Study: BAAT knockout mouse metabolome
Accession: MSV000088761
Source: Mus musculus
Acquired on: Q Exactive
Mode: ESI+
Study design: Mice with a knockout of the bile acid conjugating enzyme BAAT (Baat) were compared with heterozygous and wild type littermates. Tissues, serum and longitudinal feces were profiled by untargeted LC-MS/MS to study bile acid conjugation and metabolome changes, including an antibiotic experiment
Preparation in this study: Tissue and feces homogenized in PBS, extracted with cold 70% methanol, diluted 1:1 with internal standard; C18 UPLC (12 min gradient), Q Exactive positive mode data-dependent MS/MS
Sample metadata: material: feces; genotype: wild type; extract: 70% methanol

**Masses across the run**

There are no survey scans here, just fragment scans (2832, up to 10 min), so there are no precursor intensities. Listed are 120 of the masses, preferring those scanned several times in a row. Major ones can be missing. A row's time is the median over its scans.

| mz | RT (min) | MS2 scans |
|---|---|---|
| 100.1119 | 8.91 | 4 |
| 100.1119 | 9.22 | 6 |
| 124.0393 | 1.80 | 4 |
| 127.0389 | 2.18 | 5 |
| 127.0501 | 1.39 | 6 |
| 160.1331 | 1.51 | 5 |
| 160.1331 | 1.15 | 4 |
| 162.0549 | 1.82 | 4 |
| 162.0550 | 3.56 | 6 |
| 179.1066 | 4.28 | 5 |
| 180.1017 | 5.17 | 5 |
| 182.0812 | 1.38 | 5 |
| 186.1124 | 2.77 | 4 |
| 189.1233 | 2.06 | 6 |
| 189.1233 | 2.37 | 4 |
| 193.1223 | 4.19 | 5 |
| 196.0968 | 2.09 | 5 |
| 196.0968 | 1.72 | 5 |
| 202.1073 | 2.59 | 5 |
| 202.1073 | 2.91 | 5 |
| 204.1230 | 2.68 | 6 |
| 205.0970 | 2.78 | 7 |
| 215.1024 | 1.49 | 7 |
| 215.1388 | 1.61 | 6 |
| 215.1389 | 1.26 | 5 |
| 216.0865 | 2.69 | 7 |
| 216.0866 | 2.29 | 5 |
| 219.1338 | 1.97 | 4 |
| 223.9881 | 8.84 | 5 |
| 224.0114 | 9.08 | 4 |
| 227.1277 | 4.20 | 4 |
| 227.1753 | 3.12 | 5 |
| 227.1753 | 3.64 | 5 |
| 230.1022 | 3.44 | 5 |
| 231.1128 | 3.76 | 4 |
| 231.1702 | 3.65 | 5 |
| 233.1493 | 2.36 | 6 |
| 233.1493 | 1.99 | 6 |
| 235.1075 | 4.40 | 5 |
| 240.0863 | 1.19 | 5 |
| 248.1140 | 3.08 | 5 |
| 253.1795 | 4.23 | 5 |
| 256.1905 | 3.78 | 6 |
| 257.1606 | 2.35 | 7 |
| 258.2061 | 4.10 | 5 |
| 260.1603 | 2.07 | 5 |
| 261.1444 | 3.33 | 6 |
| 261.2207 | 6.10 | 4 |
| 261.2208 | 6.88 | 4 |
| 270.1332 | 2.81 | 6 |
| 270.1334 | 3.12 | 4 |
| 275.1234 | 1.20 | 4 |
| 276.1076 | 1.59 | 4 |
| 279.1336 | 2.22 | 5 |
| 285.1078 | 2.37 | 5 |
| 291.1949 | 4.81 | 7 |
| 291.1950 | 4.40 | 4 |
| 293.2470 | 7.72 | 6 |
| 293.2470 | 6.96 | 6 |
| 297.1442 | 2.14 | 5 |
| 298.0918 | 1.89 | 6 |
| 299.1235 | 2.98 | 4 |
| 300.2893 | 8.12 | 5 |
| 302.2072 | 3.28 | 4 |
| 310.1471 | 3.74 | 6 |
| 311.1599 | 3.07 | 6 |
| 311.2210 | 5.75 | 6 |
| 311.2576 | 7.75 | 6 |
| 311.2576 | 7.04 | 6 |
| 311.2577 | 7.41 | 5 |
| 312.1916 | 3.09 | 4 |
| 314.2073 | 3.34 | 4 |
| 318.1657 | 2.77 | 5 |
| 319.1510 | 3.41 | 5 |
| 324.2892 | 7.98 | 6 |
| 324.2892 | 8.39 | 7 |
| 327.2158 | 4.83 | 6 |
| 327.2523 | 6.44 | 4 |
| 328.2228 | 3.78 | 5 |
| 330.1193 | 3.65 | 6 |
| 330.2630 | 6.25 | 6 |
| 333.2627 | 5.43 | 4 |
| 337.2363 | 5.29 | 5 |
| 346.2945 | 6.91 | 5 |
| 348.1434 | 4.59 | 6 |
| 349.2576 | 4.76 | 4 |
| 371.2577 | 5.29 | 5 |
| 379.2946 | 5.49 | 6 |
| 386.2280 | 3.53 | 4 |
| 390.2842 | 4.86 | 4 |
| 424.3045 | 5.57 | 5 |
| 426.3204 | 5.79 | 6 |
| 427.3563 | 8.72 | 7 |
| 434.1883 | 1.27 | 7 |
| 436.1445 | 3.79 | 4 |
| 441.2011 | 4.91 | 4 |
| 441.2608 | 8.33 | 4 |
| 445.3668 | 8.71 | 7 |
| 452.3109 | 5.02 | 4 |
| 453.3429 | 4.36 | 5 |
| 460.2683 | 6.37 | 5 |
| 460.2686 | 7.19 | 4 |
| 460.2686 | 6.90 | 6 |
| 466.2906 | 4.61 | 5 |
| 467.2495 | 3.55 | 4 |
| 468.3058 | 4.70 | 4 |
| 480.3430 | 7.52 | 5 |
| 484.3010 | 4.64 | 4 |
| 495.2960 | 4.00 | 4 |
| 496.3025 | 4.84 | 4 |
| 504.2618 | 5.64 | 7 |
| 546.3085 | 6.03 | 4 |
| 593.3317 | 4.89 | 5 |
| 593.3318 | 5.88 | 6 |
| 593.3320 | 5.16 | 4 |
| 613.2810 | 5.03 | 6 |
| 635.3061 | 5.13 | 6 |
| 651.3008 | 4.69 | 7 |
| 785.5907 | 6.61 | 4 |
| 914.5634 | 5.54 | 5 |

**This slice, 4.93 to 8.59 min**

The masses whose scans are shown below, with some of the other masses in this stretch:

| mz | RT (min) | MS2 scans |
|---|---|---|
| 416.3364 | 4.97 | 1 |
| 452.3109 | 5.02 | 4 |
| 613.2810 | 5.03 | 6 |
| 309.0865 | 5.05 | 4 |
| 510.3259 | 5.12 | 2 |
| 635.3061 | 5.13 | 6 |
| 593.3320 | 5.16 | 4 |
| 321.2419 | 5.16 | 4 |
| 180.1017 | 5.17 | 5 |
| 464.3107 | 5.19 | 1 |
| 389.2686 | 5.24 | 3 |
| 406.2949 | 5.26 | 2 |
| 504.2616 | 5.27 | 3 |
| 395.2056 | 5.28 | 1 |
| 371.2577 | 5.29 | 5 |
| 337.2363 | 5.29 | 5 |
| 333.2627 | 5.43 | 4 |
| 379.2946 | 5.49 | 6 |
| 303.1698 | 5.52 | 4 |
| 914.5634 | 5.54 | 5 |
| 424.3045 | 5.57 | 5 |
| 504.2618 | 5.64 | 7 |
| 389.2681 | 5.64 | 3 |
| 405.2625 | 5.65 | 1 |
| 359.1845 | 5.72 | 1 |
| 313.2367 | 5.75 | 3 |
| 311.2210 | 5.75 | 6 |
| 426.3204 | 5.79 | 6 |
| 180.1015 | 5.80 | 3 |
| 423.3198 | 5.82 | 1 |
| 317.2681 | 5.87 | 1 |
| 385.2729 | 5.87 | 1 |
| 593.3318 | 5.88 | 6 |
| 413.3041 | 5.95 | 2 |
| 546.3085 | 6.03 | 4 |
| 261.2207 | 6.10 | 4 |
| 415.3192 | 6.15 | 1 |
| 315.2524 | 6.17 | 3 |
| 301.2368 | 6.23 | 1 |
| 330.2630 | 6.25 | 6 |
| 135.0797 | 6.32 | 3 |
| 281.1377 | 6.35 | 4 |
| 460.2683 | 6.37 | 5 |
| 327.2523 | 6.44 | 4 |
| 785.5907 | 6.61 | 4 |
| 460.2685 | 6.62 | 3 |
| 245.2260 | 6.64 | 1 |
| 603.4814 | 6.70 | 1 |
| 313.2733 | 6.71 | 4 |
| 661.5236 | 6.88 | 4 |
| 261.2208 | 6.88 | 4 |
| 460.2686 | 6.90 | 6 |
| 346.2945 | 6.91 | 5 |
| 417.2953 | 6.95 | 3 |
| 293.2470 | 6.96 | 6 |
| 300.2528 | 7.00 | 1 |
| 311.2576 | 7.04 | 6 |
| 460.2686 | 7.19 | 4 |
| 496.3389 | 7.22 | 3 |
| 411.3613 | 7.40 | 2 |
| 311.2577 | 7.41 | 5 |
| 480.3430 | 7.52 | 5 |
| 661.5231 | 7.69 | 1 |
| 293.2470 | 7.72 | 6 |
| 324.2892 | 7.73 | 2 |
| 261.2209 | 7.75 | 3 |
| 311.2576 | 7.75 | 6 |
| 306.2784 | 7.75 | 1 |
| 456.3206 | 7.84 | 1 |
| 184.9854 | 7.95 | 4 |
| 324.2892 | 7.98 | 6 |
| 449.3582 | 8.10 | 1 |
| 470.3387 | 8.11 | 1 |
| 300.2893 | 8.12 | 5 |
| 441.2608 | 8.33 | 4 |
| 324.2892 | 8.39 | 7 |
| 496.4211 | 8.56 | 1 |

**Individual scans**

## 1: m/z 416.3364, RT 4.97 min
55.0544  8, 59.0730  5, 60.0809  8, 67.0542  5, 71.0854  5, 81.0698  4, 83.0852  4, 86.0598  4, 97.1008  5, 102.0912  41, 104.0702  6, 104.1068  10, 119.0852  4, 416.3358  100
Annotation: Tentative composition C23H46NO5+.
Peak assignments:
55.0544 C4H7+
60.0809 C3H10N+
67.0542 C5H7+
71.0854 C5H11+
81.0698 C6H9+
83.0852 C6H11+
86.0598 C4H8NO+
97.1008 C7H13+
102.0912 C5H12NO+
104.0702 C4H10NO2+
104.1068 C5H14NO+
119.0852 C9H11+
416.3358 C23H46NO5+ (precursor)

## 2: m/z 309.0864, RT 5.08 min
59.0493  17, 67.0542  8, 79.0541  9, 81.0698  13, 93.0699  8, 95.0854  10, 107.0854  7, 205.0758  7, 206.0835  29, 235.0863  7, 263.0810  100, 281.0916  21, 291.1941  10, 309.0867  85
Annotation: Composition C17H13N2O4+; not identified further. Class: Harmala alkaloids.
Peak assignments:
67.0542 C5H7+
79.0541 C6H7+
205.0758 C14H9N2+ (loss of C3H4O4)
206.0835 C14H10N2+•
235.0863 C15H11N2O+ (loss of C2H2O3)
263.0810 C16H11N2O2+ (loss of CH2O2)
281.0916 C16H13N2O3+ (loss of CO)
309.0867 C17H13N2O4+ (precursor)

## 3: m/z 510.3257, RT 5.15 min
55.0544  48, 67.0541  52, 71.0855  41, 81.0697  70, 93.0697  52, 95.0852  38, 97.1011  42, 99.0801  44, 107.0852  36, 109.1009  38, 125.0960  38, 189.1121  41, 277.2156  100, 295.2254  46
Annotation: Composition C24H48NO10+; not identified further.
Peak assignments:
55.0544 C4H7+
67.0541 C5H7+
71.0855 C5H11+
81.0697 C6H9+
93.0697 C7H9+
95.0852 C7H11+
97.1011 C7H13+
99.0801 C6H11O+
107.0852 C8H11+
109.1009 C8H13+
125.0960 C8H13O+
189.1121 C9H17O4+
277.2156 C18H29O2+

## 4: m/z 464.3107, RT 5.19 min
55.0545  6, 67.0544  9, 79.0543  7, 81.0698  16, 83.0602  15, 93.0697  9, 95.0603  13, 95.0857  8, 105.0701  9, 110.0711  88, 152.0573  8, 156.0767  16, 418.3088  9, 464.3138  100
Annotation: Composition C25H42N3O5+; not identified further. Class: Carboxylic acids and derivatives.
Peak assignments:
55.0545 C4H7+
67.0544 C5H7+
79.0543 C6H7+
81.0698 C6H9+
83.0602 C4H7N2+
93.0697 C7H9+
95.0603 C5H7N2+
95.0857 C7H11+
105.0701 C8H9+
110.0711 C5H8N3+
156.0767 C6H10N3O2+
464.3138 C25H42N3O5+ (precursor)

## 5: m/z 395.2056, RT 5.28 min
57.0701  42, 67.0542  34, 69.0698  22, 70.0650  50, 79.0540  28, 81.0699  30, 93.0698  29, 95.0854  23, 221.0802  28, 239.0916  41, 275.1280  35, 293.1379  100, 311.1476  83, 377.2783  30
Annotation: Low-mass fragments fit 95.0854 C7H11+, 93.0698 C7H9+, 81.0699 C6H9+, 79.0540 C6H7+, 70.0650 C4H8N+, 69.0698 C5H9+, 67.0542 C5H7+, 57.0701 C4H9+. Possible markers: 70.0650 (proline immonium).

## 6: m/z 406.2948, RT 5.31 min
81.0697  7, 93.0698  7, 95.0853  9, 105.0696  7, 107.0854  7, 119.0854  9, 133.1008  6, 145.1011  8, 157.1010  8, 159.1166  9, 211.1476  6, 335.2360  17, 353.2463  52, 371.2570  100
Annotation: Level 3: related to the [M+NH4]+ ion of 3-Dehydrocholic acid, CC(CCC(=O)O)C1CCC2C3C(O)CC4CC(=O)CCC4(C)C3CC(O)C12C, with -H2O (-18.0106 Da). 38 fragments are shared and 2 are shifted. Ion formula C24H40NO4+. Treat the relationship as a lead only.
Peak assignments:
81.0697 C6H9+
93.0698 C7H9+
95.0853 C7H11+
105.0696 C8H9+
107.0854 C8H11+
119.0854 C9H11+
133.1008 C10H13+
145.1011 C11H13+
157.1010 C12H13+
159.1166 C12H15+
211.1476 C16H19+
335.2360 C24H31O+
353.2463 C24H33O2+ (loss of 2 H2O + NH3)
371.2570 C24H35O3+ (loss of H2O + NH3)

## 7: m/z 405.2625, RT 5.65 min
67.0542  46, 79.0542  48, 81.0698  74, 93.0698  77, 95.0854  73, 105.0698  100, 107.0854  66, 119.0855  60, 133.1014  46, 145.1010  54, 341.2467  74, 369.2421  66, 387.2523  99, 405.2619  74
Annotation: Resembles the [M+H]+ spectrum of Bufalin (CC12CCC(O)CC1CCC1C2CCC2(C)C(c3ccc(=O)oc3)CCC12O, m/z 387.2530); the precursor differs by +H2O. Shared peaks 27, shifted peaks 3. Ion formula C24H37O5+. The link is tentative.
Peak assignments:
67.0542 C5H7+
79.0542 C6H7+
81.0698 C6H9+
93.0698 C7H9+
95.0854 C7H11+
105.0698 C8H9+
107.0854 C8H11+
119.0855 C9H11+
133.1014 C10H13+
145.1010 C11H13+
369.2421 C24H33O3+ (loss of 2 H2O)
387.2523 C24H35O4+ (loss of H2O)
405.2619 C24H37O5+ (precursor)

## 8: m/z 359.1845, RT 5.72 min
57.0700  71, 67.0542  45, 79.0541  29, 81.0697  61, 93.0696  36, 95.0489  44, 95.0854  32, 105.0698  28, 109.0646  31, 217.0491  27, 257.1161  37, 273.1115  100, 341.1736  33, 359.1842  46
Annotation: Composition C21H27O5+; not identified further.
Peak assignments:
57.0700 C4H9+
67.0542 C5H7+
79.0541 C6H7+
81.0697 C6H9+
93.0696 C7H9+
95.0489 C6H7O+
95.0854 C7H11+
105.0698 C8H9+
109.0646 C7H9O+
217.0491 C12H9O4+ (loss of C9H18O)
257.1161 C16H17O3+ (loss of C5H10O2)
273.1115 C16H17O4+ (loss of C5H10O)
341.1736 C21H25O4+ (loss of H2O)
359.1842 C21H27O5+ (precursor)

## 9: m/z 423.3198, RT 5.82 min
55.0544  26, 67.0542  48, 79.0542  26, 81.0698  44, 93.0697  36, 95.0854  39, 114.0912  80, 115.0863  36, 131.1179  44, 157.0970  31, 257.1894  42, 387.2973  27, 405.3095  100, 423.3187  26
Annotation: Ion C24H43N2O4+, likely [M+H]+ of C24H42N2O4; structure open. This scan alone may not settle the call.
Peak assignments:
55.0544 C4H7+
67.0542 C5H7+
79.0542 C6H7+
81.0698 C6H9+
93.0697 C7H9+
95.0854 C7H11+
114.0912 C6H12NO+
115.0863 C5H11N2O+
131.1179 C6H15N2O+
157.0970 C7H13N2O2+
405.3095 C24H41N2O3+ (loss of H2O)
423.3187 C24H43N2O4+ (precursor)

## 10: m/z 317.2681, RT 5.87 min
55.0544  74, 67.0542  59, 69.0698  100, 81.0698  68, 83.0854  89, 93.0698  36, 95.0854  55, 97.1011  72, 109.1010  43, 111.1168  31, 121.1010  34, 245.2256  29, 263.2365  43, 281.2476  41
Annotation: Ion C18H37O4+, likely [M+H]+ of C18H36O4; structure open. Class: Fatty Acyls.
Peak assignments:
55.0544 C4H7+
67.0542 C5H7+
69.0698 C5H9+
81.0698 C6H9+
83.0854 C6H11+
93.0698 C7H9+
95.0854 C7H11+
97.1011 C7H13+
109.1010 C8H13+
111.1168 C8H15+
121.1010 C9H13+
245.2256 C18H29+
263.2365 C18H31O+ (loss of 3 H2O)
281.2476 C18H33O2+ (loss of 2 H2O)

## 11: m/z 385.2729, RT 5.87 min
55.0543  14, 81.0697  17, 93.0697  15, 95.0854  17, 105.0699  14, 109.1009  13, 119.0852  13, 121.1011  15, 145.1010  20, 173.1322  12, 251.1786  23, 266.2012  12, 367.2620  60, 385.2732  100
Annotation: Composition C25H37O3+; not identified further. Class: Steroids and steroid derivatives.
Peak assignments:
55.0543 C4H7+
81.0697 C6H9+
93.0697 C7H9+
95.0854 C7H11+
105.0699 C8H9+
109.1009 C8H13+
119.0852 C9H11+
121.1011 C9H13+
145.1010 C11H13+
173.1322 C13H17+
251.1786 C19H23+ (loss of C6H14O3)
367.2620 C25H35O2+ (loss of H2O)
385.2732 C25H37O3+ (precursor)

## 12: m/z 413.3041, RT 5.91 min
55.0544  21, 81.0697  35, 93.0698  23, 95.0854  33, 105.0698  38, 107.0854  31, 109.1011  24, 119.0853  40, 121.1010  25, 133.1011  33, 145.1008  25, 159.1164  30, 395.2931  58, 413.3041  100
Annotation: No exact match. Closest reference: 9-acetyl-17-hydroxy-10,14-dimethyl-20-oxahexacyclo[11.9.0.0<2,10>.0<4,9>.0<14, 19>.0<19,21>]docosane, CC(=O)C12CCCCC1CC1C3CC4OC45CC(O)CCC5(C)C3CCC12C ([M+H-H2O]+ 369.2788), shifted by +44.0262 (+C2H4O). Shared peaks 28, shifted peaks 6. Ion formula C27H41O3+. Treat the relationship as a lead only.
Peak assignments:
81.0697 C6H9+
93.0698 C7H9+
95.0854 C7H11+
105.0698 C8H9+
107.0854 C8H11+
109.1011 C8H13+
119.0853 C9H11+
121.1010 C9H13+
133.1011 C10H13+
145.1008 C11H13+
159.1164 C12H15+
395.2931 C27H39O2+ (loss of H2O)
413.3041 C27H41O3+ (precursor)

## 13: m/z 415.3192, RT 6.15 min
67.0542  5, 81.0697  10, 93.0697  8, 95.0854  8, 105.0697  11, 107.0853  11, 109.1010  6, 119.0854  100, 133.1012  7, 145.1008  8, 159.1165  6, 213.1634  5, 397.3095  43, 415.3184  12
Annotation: Composition C27H43O3+; not identified further. Class: Steroids and steroid derivatives.
Peak assignments:
67.0542 C5H7+
81.0697 C6H9+
93.0697 C7H9+
95.0854 C7H11+
105.0697 C8H9+
107.0853 C8H11+
109.1010 C8H13+
119.0854 C9H11+
133.1012 C10H13+
145.1008 C11H13+
159.1165 C12H15+
213.1634 C16H21+
397.3095 C27H41O2+ (loss of H2O)
415.3184 C27H43O3+ (precursor)

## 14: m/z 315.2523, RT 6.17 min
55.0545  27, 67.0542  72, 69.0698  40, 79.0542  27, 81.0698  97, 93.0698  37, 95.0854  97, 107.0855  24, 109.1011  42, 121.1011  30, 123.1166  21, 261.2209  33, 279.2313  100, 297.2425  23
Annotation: Composition C18H35O4+; not identified further. Class: Fatty Acyls.
Peak assignments:
55.0545 C4H7+
67.0542 C5H7+
69.0698 C5H9+
79.0542 C6H7+
81.0698 C6H9+
93.0698 C7H9+
95.0854 C7H11+
107.0855 C8H11+
109.1011 C8H13+
121.1011 C9H13+
123.1166 C9H15+ (loss of C9H20O4)
261.2209 C18H29O+ (loss of 3 H2O)
279.2313 C18H31O2+ (loss of 2 H2O)
297.2425 C18H33O3+ (loss of H2O)

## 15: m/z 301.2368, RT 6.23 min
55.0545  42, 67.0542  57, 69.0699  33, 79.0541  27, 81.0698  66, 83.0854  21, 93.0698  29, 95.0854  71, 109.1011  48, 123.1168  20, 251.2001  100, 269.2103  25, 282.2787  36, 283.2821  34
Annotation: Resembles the [M+H]+ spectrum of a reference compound (O=C(O)CCCCCCCCCCC(=O)CCCCC(=O)O, m/z 315.2166); the precursor differs by +H2 -O. (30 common, 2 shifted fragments) Ion C17H33O4+, neutral C17H32O4. Probably a carbonyl reduced to CH2; the site is not known. The formula is firmer than the structure.
Peak assignments:
55.0545 C4H7+
67.0542 C5H7+
69.0699 C5H9+
79.0541 C6H7+
81.0698 C6H9+
83.0854 C6H11+
93.0698 C7H9+
95.0854 C7H11+
109.1011 C8H13+ (loss of C9H20O4)
123.1168 C9H15+ (loss of C8H18O4)
251.2001 C16H27O2+

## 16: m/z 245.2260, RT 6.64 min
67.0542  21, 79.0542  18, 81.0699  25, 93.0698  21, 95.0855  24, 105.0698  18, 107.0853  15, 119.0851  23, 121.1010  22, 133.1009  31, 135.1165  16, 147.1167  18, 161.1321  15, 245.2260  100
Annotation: Composition C18H29+; not identified further.
Peak assignments:
67.0542 C5H7+ (loss of C13H22)
79.0542 C6H7+ (loss of C12H22)
81.0699 C6H9+ (loss of C12H20)
93.0698 C7H9+ (loss of C11H20)
95.0855 C7H11+ (loss of C11H18)
105.0698 C8H9+ (loss of C10H20)
107.0853 C8H11+ (loss of C10H18)
119.0851 C9H11+ (loss of C9H18)
121.1010 C9H13+ (loss of C9H16)
133.1009 C10H13+ (loss of C8H16)
135.1165 C10H15+ (loss of C8H14)
147.1167 C11H15+ (loss of C7H14)
161.1321 C12H17+ (loss of C6H12)
245.2260 C18H29+ (precursor)

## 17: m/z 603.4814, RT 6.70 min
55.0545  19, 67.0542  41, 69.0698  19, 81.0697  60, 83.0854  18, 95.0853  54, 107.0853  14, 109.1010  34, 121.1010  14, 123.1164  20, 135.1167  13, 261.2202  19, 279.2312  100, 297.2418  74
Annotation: Ion C34H67O8+, likely [M+H]+ of C34H66O8; structure open. Class: Fatty Acyls.
Peak assignments:
55.0545 C4H7+
67.0542 C5H7+
69.0698 C5H9+
81.0697 C6H9+
83.0854 C6H11+
95.0853 C7H11+
107.0853 C8H11+
109.1010 C8H13+
121.1010 C9H13+
123.1164 C9H15+
135.1167 C10H15+
261.2202 C18H29O+
279.2312 C18H31O2+
297.2418 C18H33O3+

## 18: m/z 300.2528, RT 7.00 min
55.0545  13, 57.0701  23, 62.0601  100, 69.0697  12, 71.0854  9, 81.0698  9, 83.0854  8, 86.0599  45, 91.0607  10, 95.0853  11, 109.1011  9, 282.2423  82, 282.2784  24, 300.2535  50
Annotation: Ion C17H34NO3+, likely [M+H]+ of C17H33NO3; structure open.
Peak assignments:
55.0545 C4H7+
57.0701 C4H9+
62.0601 C2H8NO+
69.0697 C5H9+
71.0854 C5H11+
81.0698 C6H9+
83.0854 C6H11+
86.0599 C4H8NO+
95.0853 C7H11+
109.1011 C8H13+ (loss of C9H21NO3)
282.2423 C17H32NO2+ (loss of H2O)
300.2535 C17H34NO3+ (precursor)
Possible structures for C17H33NO3 [M+H]+ (probability):
CCCCCCCCCCCCC(=O)CC(=O)NCCO (in silico), p=6%
2-[methyl(tetradecanoyl)amino]acetic acid, CCCCCCCCCCCCCC(=O)N(C)CC(=O)O, p=3%
CCCCC(=O)CCCCCCCCCC(=O)NCCO (in silico), p=3%
other, p=88%

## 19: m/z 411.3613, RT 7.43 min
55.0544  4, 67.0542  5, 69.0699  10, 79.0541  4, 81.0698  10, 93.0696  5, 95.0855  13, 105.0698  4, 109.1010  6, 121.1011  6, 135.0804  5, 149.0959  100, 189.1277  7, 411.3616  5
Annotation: Composition C29H47O+; not identified further. Class: Prenol lipids.
Peak assignments:
67.0542 C5H7+
69.0699 C5H9+
79.0541 C6H7+
81.0698 C6H9+
93.0696 C7H9+
95.0855 C7H11+
105.0698 C8H9+
109.1010 C8H13+
121.1011 C9H13+
135.0804 C9H11O+
149.0959 C10H13O+
189.1277 C13H17O+
411.3616 C29H47O+ (precursor)

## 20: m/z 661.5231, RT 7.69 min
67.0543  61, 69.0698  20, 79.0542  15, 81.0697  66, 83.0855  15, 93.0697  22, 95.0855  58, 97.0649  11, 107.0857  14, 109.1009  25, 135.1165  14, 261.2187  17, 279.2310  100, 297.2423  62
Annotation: Tentative formulas, best first: C37H73O9+, score 0.87. The first would be C37H72O9 as [M+H]+. Assuming C37H73O9+: assigned product ions: 297.2423 C18H33O3+, 279.2310 C18H31O2+, 135.1165 C10H15+, 109.1009 C8H13+, 107.0857 C8H11+, 97.0649 C6H9O+, 95.0855 C7H11+, 93.0697 C7H9+, 83.0855 C6H11+, 81.0697 C6H9+, 79.0542 C6H7+, 69.0698 C5H9+, 67.0543 C5H7+.

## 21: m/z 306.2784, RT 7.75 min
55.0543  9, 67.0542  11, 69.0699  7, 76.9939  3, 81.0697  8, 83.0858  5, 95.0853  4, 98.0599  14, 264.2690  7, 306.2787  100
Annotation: Composition C20H36NO+; not identified further.
Peak assignments:
55.0543 C4H7+
67.0542 C5H7+
69.0699 C5H9+
81.0697 C6H9+
83.0858 C6H11+
95.0853 C7H11+
98.0599 C5H8NO+
264.2690 C18H34N+ (loss of C2H2O)
306.2787 C20H36NO+ (precursor)

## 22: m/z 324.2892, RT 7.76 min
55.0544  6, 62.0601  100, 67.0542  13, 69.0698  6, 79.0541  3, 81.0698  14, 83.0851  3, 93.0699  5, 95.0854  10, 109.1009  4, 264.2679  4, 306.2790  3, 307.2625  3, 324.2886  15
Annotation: [M+H]+ of NAE 18:2, C20H37NO2.
Peak assignments:
55.0544 C4H7+
62.0601 C2H8NO+
67.0542 C5H7+
69.0698 C5H9+
81.0698 C6H9+
93.0699 C7H9+
95.0854 C7H11+
109.1009 C8H13+
324.2886 C20H38NO2+ (precursor)

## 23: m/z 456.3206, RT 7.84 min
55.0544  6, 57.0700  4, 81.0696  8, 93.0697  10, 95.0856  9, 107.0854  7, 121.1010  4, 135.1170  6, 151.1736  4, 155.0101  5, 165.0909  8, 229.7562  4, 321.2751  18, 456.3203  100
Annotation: Tentative composition C23H48NNaO4P+. Another ion of the same compound would help confirm this.
Peak assignments:
55.0544 C4H7+
57.0700 C4H9+
81.0696 C6H9+
93.0697 C7H9+
95.0856 C7H11+
107.0854 C8H11+
121.1010 C9H13+
135.1170 C10H15+
456.3203 C23H48NNaO4P+ (precursor)

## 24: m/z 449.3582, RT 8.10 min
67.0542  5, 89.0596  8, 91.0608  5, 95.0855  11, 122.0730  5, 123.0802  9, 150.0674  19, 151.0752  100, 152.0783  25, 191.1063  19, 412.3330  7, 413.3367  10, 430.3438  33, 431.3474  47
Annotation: Losses from the precursor: H2O to 431.3474. Low-mass fragments fit 123.0802 C8H11O+, 95.0855 C7H11+, 89.0596 C4H9O2+, 67.0542 C5H7+.

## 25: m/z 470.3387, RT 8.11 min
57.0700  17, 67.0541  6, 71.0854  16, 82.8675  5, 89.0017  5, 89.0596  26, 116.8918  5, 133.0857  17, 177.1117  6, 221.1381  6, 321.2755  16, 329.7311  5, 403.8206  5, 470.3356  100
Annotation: Low-mass fragments fit 133.0857 C6H13O3+, 89.0596 C4H9O2+, 71.0854 C5H11+, 67.0541 C5H7+, 57.0700 C4H9+. Possible markers: 133.0857 (polyethylene glycol unit), 89.0596 (polyethylene glycol unit).

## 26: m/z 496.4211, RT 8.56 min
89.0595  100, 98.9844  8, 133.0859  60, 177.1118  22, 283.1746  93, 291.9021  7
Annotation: Ion C26H58NO7+, likely [M+NH4]+ of C26H54O7; structure open. Class: Organooxygen compounds.
Peak assignments:
283.1746 C12H27O7+

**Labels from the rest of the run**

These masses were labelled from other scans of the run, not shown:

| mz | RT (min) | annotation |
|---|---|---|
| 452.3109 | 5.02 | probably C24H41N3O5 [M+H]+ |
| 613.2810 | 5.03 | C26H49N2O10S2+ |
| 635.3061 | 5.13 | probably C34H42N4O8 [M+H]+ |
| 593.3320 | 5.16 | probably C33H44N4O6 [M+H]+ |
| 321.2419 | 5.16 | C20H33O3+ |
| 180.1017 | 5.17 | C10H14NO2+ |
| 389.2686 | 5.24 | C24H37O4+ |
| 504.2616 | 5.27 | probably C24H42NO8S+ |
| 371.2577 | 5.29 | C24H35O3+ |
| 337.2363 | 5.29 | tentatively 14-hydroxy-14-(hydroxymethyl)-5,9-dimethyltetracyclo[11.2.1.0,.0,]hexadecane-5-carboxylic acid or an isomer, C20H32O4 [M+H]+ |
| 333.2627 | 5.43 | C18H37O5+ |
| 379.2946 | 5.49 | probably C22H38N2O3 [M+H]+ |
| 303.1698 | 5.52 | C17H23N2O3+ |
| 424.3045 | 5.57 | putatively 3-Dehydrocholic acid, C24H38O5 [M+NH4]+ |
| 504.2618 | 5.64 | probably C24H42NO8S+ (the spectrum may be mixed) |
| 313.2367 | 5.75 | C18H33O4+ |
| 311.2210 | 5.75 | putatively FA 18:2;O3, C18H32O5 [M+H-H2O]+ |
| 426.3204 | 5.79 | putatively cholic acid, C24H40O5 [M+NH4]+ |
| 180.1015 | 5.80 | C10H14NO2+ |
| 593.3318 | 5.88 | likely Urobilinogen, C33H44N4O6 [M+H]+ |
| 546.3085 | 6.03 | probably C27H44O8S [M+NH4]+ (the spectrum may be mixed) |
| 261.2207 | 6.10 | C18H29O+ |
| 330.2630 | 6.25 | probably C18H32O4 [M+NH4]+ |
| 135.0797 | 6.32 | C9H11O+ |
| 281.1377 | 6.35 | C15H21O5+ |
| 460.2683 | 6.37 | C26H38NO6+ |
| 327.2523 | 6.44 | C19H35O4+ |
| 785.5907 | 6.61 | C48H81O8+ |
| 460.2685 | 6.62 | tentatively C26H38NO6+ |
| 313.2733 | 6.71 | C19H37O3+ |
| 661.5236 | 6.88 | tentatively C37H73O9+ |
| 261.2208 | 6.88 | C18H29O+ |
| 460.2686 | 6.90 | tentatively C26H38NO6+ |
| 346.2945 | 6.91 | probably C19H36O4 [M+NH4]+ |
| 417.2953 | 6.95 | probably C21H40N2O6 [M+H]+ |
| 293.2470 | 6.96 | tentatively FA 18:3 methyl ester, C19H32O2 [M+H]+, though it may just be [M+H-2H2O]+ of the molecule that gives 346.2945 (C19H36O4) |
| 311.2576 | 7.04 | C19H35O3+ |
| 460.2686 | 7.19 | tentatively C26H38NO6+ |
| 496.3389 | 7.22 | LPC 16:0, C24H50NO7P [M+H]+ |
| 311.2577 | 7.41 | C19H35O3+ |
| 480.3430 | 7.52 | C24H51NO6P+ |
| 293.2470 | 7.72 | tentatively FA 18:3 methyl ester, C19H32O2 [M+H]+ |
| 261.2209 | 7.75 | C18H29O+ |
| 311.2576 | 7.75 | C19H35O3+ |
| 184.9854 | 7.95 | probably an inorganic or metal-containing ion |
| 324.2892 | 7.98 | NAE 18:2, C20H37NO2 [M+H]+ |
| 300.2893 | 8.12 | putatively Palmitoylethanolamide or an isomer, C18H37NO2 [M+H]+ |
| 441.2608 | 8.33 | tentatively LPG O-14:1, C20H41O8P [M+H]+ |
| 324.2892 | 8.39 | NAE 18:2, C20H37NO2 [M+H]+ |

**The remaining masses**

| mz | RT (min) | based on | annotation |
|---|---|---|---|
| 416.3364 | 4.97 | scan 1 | tentatively C23H46NO5+ |
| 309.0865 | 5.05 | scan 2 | C17H13N2O4+ |
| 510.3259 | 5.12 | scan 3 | C24H48NO10+ |
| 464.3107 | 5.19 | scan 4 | C25H42N3O5+ |
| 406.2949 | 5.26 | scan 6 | C24H40NO4+ |
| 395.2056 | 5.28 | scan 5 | unlabelled |
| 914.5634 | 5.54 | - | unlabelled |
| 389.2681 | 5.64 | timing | probably [M+H-H2O]+ of the molecule that gives 424.3045 (putatively 3-Dehydrocholic acid) |
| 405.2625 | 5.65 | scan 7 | C24H37O5+ |
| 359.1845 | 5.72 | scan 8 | C21H27O5+ |
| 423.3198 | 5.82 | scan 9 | probably C24H42N2O4 [M+H]+ |
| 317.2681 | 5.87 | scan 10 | probably C18H36O4 [M+H]+ |
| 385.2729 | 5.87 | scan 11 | C25H37O3+ |
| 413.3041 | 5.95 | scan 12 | C27H41O3+ |
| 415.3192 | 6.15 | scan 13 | C27H43O3+ |
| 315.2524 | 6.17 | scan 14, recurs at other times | C18H35O4+ (perhaps background, or a peak's tail) |
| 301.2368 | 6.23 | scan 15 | probably C17H32O4 [M+H]+ |
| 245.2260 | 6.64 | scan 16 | C18H29+ |
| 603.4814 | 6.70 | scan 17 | probably C34H66O8 [M+H]+ |
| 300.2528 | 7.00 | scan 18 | probably C17H33NO3 [M+H]+ |
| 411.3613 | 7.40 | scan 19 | C29H47O+ |
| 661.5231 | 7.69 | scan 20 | unlabelled |
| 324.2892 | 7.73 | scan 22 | NAE 18:2, C20H37NO2 [M+H]+ |
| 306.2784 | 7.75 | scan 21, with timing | probably [M+H-H2O]+ of the molecule that gives 324.2892 (NAE 18:2) |
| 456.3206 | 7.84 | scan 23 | tentatively C23H48NNaO4P+ |
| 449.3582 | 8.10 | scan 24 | unlabelled |
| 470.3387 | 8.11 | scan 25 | unlabelled |
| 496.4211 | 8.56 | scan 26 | probably C26H54O7 [M+NH4]+ |

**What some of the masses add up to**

- At 5.57 min, 2 masses probably come from one molecule, putatively 3-Dehydrocholic acid (C24H38O5): 424.3045 [M+NH4]+ and 389.2681 [M+H-H2O]+.
- At 7.73 min, 2 masses probably come from one molecule, NAE 18:2 (C20H37NO2): 324.2892 [M+H]+ and 306.2784 [M+H-H2O]+.